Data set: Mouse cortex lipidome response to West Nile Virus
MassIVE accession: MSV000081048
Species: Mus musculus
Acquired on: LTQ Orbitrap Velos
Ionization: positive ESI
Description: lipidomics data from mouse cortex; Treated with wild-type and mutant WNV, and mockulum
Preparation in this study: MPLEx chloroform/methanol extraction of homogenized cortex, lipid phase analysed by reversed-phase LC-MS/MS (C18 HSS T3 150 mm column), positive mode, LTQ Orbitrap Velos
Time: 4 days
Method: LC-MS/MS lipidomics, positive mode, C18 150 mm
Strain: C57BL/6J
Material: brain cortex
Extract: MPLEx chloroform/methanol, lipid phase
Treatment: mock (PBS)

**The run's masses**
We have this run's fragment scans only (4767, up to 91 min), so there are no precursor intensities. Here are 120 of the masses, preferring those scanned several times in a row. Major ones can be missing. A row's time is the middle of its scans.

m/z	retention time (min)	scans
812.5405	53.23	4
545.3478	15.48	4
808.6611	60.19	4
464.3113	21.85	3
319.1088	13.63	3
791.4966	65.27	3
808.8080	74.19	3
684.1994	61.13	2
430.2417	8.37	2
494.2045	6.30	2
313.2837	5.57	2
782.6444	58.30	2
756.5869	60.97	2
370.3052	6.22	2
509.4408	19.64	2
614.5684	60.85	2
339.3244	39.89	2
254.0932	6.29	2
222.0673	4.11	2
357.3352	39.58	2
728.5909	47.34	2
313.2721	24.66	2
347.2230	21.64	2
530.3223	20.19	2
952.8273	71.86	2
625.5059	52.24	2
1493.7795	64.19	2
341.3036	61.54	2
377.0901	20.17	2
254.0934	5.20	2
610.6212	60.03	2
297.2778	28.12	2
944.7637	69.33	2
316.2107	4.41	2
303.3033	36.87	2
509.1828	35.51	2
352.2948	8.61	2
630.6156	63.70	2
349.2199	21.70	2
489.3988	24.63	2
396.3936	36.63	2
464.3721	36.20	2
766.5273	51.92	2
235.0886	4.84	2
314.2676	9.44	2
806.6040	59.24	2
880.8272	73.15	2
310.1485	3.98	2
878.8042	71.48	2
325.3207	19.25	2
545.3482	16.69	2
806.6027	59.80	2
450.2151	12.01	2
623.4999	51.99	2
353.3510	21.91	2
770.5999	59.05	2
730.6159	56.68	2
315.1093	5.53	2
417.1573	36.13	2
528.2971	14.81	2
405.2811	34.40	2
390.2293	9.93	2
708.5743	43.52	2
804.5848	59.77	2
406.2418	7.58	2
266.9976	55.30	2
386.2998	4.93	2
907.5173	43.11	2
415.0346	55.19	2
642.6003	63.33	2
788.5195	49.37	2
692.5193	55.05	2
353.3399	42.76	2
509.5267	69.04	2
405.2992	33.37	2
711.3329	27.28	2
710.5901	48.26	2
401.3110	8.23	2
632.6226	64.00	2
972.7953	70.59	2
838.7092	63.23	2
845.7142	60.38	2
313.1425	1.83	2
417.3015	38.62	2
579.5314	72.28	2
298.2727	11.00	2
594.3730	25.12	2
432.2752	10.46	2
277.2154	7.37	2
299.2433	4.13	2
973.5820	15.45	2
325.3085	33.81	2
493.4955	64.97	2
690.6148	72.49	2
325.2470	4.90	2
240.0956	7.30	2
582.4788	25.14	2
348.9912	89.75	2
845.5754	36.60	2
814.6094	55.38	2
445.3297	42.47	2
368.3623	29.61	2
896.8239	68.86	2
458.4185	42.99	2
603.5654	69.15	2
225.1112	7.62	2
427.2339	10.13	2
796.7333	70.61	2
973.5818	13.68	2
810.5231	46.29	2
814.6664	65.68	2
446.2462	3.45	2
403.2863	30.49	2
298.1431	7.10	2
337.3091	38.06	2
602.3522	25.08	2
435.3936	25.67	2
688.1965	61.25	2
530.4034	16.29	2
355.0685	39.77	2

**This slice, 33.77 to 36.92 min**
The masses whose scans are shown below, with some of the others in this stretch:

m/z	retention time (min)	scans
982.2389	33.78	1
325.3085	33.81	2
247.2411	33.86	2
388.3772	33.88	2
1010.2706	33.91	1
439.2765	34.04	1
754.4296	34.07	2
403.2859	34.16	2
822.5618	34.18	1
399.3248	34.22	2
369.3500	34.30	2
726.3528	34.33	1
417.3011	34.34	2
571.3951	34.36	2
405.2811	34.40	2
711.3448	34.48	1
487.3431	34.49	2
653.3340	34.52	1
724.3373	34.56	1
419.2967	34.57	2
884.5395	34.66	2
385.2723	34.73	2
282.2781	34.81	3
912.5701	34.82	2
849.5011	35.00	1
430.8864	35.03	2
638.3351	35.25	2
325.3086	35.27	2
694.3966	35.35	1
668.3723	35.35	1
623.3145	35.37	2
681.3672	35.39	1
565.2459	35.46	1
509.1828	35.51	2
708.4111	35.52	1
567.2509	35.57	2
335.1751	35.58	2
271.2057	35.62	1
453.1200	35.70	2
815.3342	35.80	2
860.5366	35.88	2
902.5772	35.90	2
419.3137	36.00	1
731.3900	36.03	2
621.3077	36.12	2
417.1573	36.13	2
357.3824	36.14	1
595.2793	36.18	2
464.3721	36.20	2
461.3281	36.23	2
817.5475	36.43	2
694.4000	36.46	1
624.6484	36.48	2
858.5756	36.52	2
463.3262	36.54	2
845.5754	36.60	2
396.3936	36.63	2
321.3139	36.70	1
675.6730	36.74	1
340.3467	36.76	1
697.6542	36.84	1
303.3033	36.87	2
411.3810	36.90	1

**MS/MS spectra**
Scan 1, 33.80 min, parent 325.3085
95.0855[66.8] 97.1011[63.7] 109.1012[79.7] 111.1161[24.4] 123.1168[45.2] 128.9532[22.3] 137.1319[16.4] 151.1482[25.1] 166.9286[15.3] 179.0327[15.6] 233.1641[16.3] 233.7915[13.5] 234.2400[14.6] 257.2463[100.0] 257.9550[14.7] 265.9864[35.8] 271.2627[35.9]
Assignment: Ion formula probably C21H41O2+. Confidence 0.79.
Peak formulas, by exact mass: 95.0855: C7H11+; 97.1011: C7H13+; 109.1012: C8H13+; 111.1161: C8H15+; 123.1168: C9H15+; 137.1319: C10H17+ (loss of C11H24O2); 151.1482: C11H19+ (loss of C10H22O2); 257.2463: C16H33O2+ (loss of C5H8); 271.2627: C17H35O2+ (loss of C4H6)

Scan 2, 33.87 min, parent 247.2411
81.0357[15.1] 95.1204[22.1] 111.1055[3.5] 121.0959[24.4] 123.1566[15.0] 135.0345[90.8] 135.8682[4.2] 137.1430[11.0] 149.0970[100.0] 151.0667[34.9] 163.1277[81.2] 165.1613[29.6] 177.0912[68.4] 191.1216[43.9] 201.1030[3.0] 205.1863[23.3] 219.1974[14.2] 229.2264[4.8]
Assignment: Ion formula C18H31+; adduct and structure open. This scan alone may not settle the call. Some main peaks are unassigned, so the spectrum may be mixed.

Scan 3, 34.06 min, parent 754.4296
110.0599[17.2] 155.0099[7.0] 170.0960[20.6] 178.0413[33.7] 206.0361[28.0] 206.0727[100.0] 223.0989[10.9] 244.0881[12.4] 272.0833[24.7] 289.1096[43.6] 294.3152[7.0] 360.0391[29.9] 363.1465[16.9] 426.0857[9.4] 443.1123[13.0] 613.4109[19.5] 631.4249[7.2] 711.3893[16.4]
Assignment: Mass differences fit C2H8NO4P to 613.4109. By mass alone: 170.0960 C12H12N+, 110.0599 C6H8NO+.

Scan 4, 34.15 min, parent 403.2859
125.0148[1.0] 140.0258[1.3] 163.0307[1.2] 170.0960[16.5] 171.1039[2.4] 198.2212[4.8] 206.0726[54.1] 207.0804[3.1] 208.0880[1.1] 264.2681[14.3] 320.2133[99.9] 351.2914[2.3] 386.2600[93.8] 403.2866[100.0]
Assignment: Formula candidates: C25H40ClN2+ 0.53. The first would be C25H39ClN2 as [M+H]+. Under C25H40ClN2+: fragments: 386.2600 C25H37ClN+, 320.2133 C20H31ClN+, 264.2681 C18H34N+, 206.0726 C12H13ClN+, 198.2212 C13H28N+, 170.0960 C12H12N+. Mass differences fit NH3 to 386.2600.

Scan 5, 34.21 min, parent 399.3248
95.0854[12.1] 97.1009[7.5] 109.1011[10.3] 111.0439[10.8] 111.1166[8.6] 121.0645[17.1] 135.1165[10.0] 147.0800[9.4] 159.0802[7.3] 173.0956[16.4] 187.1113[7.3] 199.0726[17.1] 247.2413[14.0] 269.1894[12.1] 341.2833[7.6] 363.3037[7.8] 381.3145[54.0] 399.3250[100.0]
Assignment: Ion formula probably C27H43O2+. Confidence 0.78. Class: Steroids and steroid derivatives.
Possible structures (probability): CC(C)CCCC(C)C1CCC2C3CCC45OC4C(=O)C=CC5(C)C3CCC12C as [M+H]+ 0.07; CC(C)CCCC(C)C1CCC2C3CC(=O)C45CC4C(=O)CC5(C)C3CCC12C as [M+H]+ 0.06; CC(C)CCCC(C)C1CCC2C3CC=C4CC(=O)C(=O)CC4(C)C3CCC12C as [M+H]+ 0.06; C=C1CC(=O)C(O)CC1=CC=C1CCCC2(C)C1CCC2C(C)CCCC(C)C as [M+H]+ 0.06; C=C1CC(O)(O)C(O)CC1=CC=C1CCCC2(C)C1CCC2C(C)CCCC(C)C as [M+H-H2O]+ 0.05; something else 0.70
Peak formulas, by exact mass: 95.0854: C7H11+; 97.1009: C7H13+; 109.1011: C8H13+; 111.0439: C6H7O2+; 111.1166: C8H15+; 121.0645: C8H9O+; 135.1165: C10H15+; 147.0800: C10H11O+; 159.0802: C11H11O+; 173.0956: C12H13O+; 187.1113: C13H15O+; 247.2413: C18H31+ (loss of C9H12O2); 269.1894: C19H25O+ (loss of C8H18O); 341.2833: C24H37O+ (loss of C3H6O); 363.3037: C27H39+ (loss of 2 H2O); 381.3145: C27H41O+ (loss of H2O); 399.3250: C27H43O2+ (precursor)

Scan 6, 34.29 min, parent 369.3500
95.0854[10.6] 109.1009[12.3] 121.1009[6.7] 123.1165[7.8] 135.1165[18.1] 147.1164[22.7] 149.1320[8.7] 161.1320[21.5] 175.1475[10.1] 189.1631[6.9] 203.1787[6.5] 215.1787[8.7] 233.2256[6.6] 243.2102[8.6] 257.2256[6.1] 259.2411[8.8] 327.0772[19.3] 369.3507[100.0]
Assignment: [M+H-H2O]+ of C27H46O; a weak lead is Cholesterol, CC(C)CCCC(C)C1CCC2C3CC=C4CC(O)CCC4(C)C3CCC12C or something close to it. Confidence 0.61. Class: Steroids and steroid derivatives.
Possible structures for C27H46O [M+H-H2O]+ (probability): Cholesterol, CC(C)CCCC(C)C1CCC2C3CC=C4CC(O)CCC4(C)C3CCC12C 0.30; something else 0.70
Peak formulas, by exact mass: 95.0854: C7H11+; 109.1009: C8H13+; 121.1009: C9H13+; 123.1165: C9H15+; 135.1165: C10H15+; 147.1164: C11H15+; 149.1320: C11H17+; 161.1320: C12H17+; 175.1475: C13H19+ (loss of C14H26); 189.1631: C14H21+ (loss of C13H24); 203.1787: C15H23+ (loss of C12H22); 215.1787: C16H23+ (loss of C11H22); 233.2256: C17H29+ (loss of C10H16); 243.2102: C18H27+ (loss of C9H18); 257.2256: C19H29+ (loss of C8H16); 259.2411: C19H31+ (loss of C8H14); 369.3507: C27H45+ (precursor)

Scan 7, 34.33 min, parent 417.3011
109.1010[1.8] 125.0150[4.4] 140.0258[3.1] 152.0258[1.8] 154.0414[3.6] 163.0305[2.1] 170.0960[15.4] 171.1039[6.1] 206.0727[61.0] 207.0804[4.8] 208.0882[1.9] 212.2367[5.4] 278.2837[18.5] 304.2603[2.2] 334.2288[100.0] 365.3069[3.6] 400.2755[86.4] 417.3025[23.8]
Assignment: Formula candidates: C26H42ClN2+ 0.38. Mass differences fit NH3 to 400.2755. By mass alone: 170.0960 C12H12N+.

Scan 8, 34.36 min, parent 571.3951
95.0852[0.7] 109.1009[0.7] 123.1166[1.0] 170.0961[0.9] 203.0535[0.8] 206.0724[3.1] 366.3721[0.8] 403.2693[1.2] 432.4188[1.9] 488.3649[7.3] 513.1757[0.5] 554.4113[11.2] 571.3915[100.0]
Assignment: By mass alone: 170.0961 C12H12N+, 123.1166 C9H15+, 109.1009 C8H13+, 95.0852 C7H11+.

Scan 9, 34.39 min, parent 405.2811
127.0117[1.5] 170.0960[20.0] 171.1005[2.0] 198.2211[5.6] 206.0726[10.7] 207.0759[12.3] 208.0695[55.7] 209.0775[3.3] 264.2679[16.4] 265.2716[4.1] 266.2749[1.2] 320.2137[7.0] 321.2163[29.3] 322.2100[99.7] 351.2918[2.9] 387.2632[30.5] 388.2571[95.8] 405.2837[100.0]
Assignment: Formula candidates: C20H38N4NaO3+ 0.21. By mass alone: 170.0960 C12H12N+.

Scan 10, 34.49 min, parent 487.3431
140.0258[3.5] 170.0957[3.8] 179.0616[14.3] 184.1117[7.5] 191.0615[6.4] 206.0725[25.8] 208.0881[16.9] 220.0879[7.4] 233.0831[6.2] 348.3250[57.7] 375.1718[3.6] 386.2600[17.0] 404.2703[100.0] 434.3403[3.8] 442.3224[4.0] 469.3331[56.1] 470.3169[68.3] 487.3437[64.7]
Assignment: Formula candidates: C30H48ClN2O+ 0.52. The first would be C30H47ClN2O as [M+H]+. Under C30H48ClN2O+: fragment formulas: 470.3169 C30H45ClNO+, 469.3331 C30H46ClN2+, 442.3224 C29H45ClN+, 404.2703 C25H39ClNO+, 386.2600 C25H37ClN+, 348.3250 C23H42NO+, 233.0831 C13H14ClN2+, 220.0879 C13H15ClN+, 208.0881 C12H15ClN+, 206.0725 C12H13ClN+, 191.0615 C12H12Cl+, 184.1117 C13H14N+, 179.0616 C11H12Cl+. Mass differences fit NH3 to 470.3169, H2O to 469.3331.

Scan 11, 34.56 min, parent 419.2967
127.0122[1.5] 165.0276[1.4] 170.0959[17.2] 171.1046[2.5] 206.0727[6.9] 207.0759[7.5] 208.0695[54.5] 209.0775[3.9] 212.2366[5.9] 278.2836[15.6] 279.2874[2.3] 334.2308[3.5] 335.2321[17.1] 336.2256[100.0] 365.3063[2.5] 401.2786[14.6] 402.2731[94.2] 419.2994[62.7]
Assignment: Formula candidates: C21H40N4NaO3+ 0.11. By mass alone: 170.0959 C12H12N+.

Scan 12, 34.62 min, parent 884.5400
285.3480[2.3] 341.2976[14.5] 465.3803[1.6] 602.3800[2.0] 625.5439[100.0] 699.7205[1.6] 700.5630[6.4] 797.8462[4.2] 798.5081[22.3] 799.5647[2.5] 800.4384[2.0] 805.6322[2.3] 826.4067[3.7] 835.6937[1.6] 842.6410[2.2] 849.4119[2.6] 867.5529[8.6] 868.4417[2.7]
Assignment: Ion formula probably C50H79NO10P+. This scan alone may not settle the call. Confidence 0.70.
Peak formulas, by exact mass: 700.5630: C47H74NO3+ (loss of C3H5O7P); 798.5081: C46H73NO8P+ (loss of C4H6O2)

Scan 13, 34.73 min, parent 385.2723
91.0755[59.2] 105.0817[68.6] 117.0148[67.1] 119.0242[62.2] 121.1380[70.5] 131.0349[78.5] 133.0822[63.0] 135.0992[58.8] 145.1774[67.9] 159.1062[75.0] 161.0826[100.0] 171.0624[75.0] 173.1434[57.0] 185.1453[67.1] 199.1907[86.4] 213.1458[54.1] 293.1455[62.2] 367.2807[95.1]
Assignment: Ion formula probably C25H37O3+. This scan alone may not settle the call. Some main peaks are unassigned, so the spectrum may be mixed.

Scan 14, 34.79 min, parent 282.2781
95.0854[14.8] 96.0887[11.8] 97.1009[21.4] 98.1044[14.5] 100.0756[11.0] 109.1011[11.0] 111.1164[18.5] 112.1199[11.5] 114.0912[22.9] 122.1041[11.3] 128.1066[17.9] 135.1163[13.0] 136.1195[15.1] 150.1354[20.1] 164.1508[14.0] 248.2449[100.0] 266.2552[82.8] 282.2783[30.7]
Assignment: Ion formula C18H36NO+; adduct and structure open. Some main peaks are unassigned, so the spectrum may be mixed.

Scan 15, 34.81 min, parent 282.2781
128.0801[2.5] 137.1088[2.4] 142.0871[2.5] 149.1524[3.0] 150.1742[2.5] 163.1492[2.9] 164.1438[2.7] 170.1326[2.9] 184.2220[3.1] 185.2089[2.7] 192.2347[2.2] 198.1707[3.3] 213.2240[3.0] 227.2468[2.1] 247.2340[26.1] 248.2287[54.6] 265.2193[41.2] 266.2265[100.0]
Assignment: Ion formula probably C18H36NO+. Some main peaks are unassigned, so the spectrum may be mixed.

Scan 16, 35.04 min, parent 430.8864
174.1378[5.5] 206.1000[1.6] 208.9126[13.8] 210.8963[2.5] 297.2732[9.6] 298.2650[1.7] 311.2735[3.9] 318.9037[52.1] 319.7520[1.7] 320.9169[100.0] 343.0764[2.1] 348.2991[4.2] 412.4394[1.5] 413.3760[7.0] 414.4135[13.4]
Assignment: Reads as inorganic or metal-containing ion. This scan alone may not settle the call. Confidence 0.78.

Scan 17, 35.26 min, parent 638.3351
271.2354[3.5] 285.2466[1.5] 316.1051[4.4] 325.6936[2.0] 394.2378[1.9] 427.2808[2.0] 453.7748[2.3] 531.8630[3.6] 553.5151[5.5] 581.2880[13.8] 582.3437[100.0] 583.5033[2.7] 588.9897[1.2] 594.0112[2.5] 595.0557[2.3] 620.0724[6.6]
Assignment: Ion formula probably C33H54NO7P2+. Another ion of the same compound would help confirm this. Confidence 0.88.
Peak formulas, by exact mass: 316.1051: C10H24NO6P2+; 582.3437: C31H54NO5P2+ (loss of C2O2)

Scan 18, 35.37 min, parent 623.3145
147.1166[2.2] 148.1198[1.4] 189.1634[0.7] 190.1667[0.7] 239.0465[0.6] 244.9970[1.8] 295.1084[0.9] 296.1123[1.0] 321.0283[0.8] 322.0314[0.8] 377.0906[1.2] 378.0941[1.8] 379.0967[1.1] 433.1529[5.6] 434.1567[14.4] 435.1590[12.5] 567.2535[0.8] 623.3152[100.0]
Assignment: Ion formula probably C33H51O7P2+. What was isolated is the M+2 isotope of that ion.

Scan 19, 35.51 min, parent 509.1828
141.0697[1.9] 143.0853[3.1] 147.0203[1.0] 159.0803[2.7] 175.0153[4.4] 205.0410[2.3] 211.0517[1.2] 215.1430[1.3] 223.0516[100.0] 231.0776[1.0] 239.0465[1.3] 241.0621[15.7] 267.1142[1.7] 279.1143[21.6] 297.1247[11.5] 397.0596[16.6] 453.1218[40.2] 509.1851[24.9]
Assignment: Reads as metal adduct ion. Confidence 0.66.

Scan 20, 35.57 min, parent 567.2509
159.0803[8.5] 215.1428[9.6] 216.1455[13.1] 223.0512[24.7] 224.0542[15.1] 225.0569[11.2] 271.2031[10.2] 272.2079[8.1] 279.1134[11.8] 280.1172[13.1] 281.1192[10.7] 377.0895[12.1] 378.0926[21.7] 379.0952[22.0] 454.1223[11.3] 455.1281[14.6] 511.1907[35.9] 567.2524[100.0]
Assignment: Mass differences fit C4H8 to 511.1907.

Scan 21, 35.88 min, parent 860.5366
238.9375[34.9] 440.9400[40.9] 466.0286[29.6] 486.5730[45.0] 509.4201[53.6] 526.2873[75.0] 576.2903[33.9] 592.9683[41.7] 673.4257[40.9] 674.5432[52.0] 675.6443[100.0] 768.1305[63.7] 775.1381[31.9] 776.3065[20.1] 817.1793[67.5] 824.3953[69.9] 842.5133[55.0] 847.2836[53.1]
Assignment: Ion formula probably C48H79NO10P+. Another ion of the same compound would help confirm this.

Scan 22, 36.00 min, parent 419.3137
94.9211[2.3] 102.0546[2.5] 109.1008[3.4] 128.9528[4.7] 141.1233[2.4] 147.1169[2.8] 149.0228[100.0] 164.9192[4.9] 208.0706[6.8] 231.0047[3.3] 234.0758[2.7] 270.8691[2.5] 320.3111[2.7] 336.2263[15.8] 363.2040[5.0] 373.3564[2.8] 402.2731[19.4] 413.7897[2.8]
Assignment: Ion C26H43O4+, likely [M+H]+ of C26H42O4; structure open. Confidence 0.96.
Peak formulas, by exact mass: 149.0228: C8H5O3+

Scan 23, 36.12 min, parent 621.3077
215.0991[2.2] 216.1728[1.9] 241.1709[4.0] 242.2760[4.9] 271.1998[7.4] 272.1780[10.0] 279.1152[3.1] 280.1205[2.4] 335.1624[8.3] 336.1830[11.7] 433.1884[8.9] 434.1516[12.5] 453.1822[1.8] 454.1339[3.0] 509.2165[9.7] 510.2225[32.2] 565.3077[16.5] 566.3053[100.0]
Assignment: Ion formula C33H51O7P2+; adduct and structure open. This scan alone may not settle the call. Some main peaks are unassigned, so the spectrum may be mixed.

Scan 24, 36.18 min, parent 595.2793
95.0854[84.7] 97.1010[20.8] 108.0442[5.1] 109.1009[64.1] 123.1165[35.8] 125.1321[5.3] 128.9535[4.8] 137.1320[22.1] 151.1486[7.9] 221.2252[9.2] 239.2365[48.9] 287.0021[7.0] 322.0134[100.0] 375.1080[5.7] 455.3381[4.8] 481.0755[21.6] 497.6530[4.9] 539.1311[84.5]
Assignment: By mass alone: 151.1486 C11H19+, 137.1320 C10H17+, 125.1321 C9H17+, 123.1165 C9H15+, 109.1009 C8H13+, 108.0442 C6H6NO+, 97.1010 C7H13+, 95.0854 C7H11+.

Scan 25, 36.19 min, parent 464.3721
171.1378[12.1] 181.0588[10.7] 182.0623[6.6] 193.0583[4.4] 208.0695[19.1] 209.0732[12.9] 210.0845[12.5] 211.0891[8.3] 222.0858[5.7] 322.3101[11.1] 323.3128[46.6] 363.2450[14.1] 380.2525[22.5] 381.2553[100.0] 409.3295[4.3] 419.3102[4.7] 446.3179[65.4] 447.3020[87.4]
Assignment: Ion formula probably C28H50NO4+. This scan alone may not settle the call. Some main peaks are unassigned, so the spectrum may be mixed.

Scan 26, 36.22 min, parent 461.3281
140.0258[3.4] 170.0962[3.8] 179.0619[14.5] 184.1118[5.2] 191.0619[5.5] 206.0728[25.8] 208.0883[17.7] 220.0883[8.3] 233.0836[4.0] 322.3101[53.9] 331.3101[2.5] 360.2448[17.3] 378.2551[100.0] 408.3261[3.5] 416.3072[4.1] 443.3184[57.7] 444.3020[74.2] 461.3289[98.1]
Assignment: Formula candidates: C28H46ClN2O+ 0.21. Mass differences fit NH3 to 444.3020, H2O to 443.3184.

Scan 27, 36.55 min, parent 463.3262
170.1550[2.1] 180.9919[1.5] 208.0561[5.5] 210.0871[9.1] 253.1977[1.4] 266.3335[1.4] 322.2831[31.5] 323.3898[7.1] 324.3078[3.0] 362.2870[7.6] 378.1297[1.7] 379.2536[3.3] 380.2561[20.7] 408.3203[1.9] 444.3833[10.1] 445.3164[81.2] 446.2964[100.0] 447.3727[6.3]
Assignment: Ion formula probably C25H43N4O4+. Confidence 0.65.
Peak formulas, by exact mass: 210.0871: C9H12N3O3+; 322.2831: C19H36N3O+ (loss of C6H7NO3); 445.3164: C25H41N4O3+ (loss of H2O)

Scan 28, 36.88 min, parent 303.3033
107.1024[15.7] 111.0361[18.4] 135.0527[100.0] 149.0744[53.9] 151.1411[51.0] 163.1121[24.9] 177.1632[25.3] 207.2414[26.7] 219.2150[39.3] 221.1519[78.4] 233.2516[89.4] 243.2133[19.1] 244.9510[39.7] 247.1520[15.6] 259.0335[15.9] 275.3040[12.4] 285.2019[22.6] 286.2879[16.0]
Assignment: Ion formula C22H39+; adduct and structure open. This scan alone may not settle the call. Some main peaks are unassigned, so the spectrum may be mixed.

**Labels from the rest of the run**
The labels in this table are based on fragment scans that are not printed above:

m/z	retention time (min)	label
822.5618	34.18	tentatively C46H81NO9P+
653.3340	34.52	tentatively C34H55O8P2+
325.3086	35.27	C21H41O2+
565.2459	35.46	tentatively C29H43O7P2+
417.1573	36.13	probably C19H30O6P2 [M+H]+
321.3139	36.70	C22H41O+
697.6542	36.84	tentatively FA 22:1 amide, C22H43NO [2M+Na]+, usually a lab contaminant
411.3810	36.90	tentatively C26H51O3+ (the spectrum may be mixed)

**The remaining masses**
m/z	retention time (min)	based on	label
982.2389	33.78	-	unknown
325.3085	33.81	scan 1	tentatively C21H41O2+
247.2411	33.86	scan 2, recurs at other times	probably C18H31+ (the spectrum may be mixed) (perhaps background, or a peak's tail)
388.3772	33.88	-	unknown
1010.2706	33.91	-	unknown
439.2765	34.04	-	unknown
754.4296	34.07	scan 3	unknown
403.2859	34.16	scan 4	unknown
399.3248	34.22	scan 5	tentatively C27H43O2+
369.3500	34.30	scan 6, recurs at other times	tentatively Cholesterol or an isomer, C27H46O [M+H-H2O]+ (perhaps background, or a peak's tail)
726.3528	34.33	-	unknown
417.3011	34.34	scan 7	unknown
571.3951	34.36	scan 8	unknown
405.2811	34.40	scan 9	unknown
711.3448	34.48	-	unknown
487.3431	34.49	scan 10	unknown
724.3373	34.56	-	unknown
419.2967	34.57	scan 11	unknown
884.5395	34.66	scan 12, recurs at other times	tentatively C50H79NO10P+ (perhaps background, or a peak's tail)
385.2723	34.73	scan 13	tentatively C25H37O3+ (the spectrum may be mixed)
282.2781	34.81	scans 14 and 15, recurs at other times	probably C18H36NO+ (the spectrum may be mixed) (perhaps background, or a peak's tail)
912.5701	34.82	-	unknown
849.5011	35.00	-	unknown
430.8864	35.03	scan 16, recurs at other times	probably an inorganic or metal-containing ion (perhaps background, or a peak's tail)
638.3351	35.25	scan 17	tentatively C33H54NO7P2+
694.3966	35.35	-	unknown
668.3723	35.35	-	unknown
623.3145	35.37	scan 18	perhaps an isotope peak of C33H51O7P2+
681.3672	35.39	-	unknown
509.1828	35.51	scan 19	probably a metal adduct ion
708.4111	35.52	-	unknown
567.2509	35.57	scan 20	unknown
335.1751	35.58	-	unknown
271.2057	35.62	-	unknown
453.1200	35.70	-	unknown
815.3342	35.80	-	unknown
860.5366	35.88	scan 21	tentatively C48H79NO10P+
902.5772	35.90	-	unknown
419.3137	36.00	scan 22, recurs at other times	probably C26H42O4 [M+H]+ (perhaps background, or a peak's tail)
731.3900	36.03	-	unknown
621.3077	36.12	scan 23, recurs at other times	probably C33H51O7P2+ (the spectrum may be mixed) (perhaps background, or a peak's tail)
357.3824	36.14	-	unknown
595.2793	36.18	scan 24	unknown
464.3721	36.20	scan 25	tentatively C28H50NO4+ (the spectrum may be mixed)
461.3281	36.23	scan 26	unknown
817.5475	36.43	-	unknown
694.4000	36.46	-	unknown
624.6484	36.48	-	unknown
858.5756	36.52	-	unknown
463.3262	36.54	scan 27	tentatively C25H43N4O4+
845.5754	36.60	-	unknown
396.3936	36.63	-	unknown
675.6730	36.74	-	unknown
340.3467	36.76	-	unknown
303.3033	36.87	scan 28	probably C22H39+ (the spectrum may be mixed)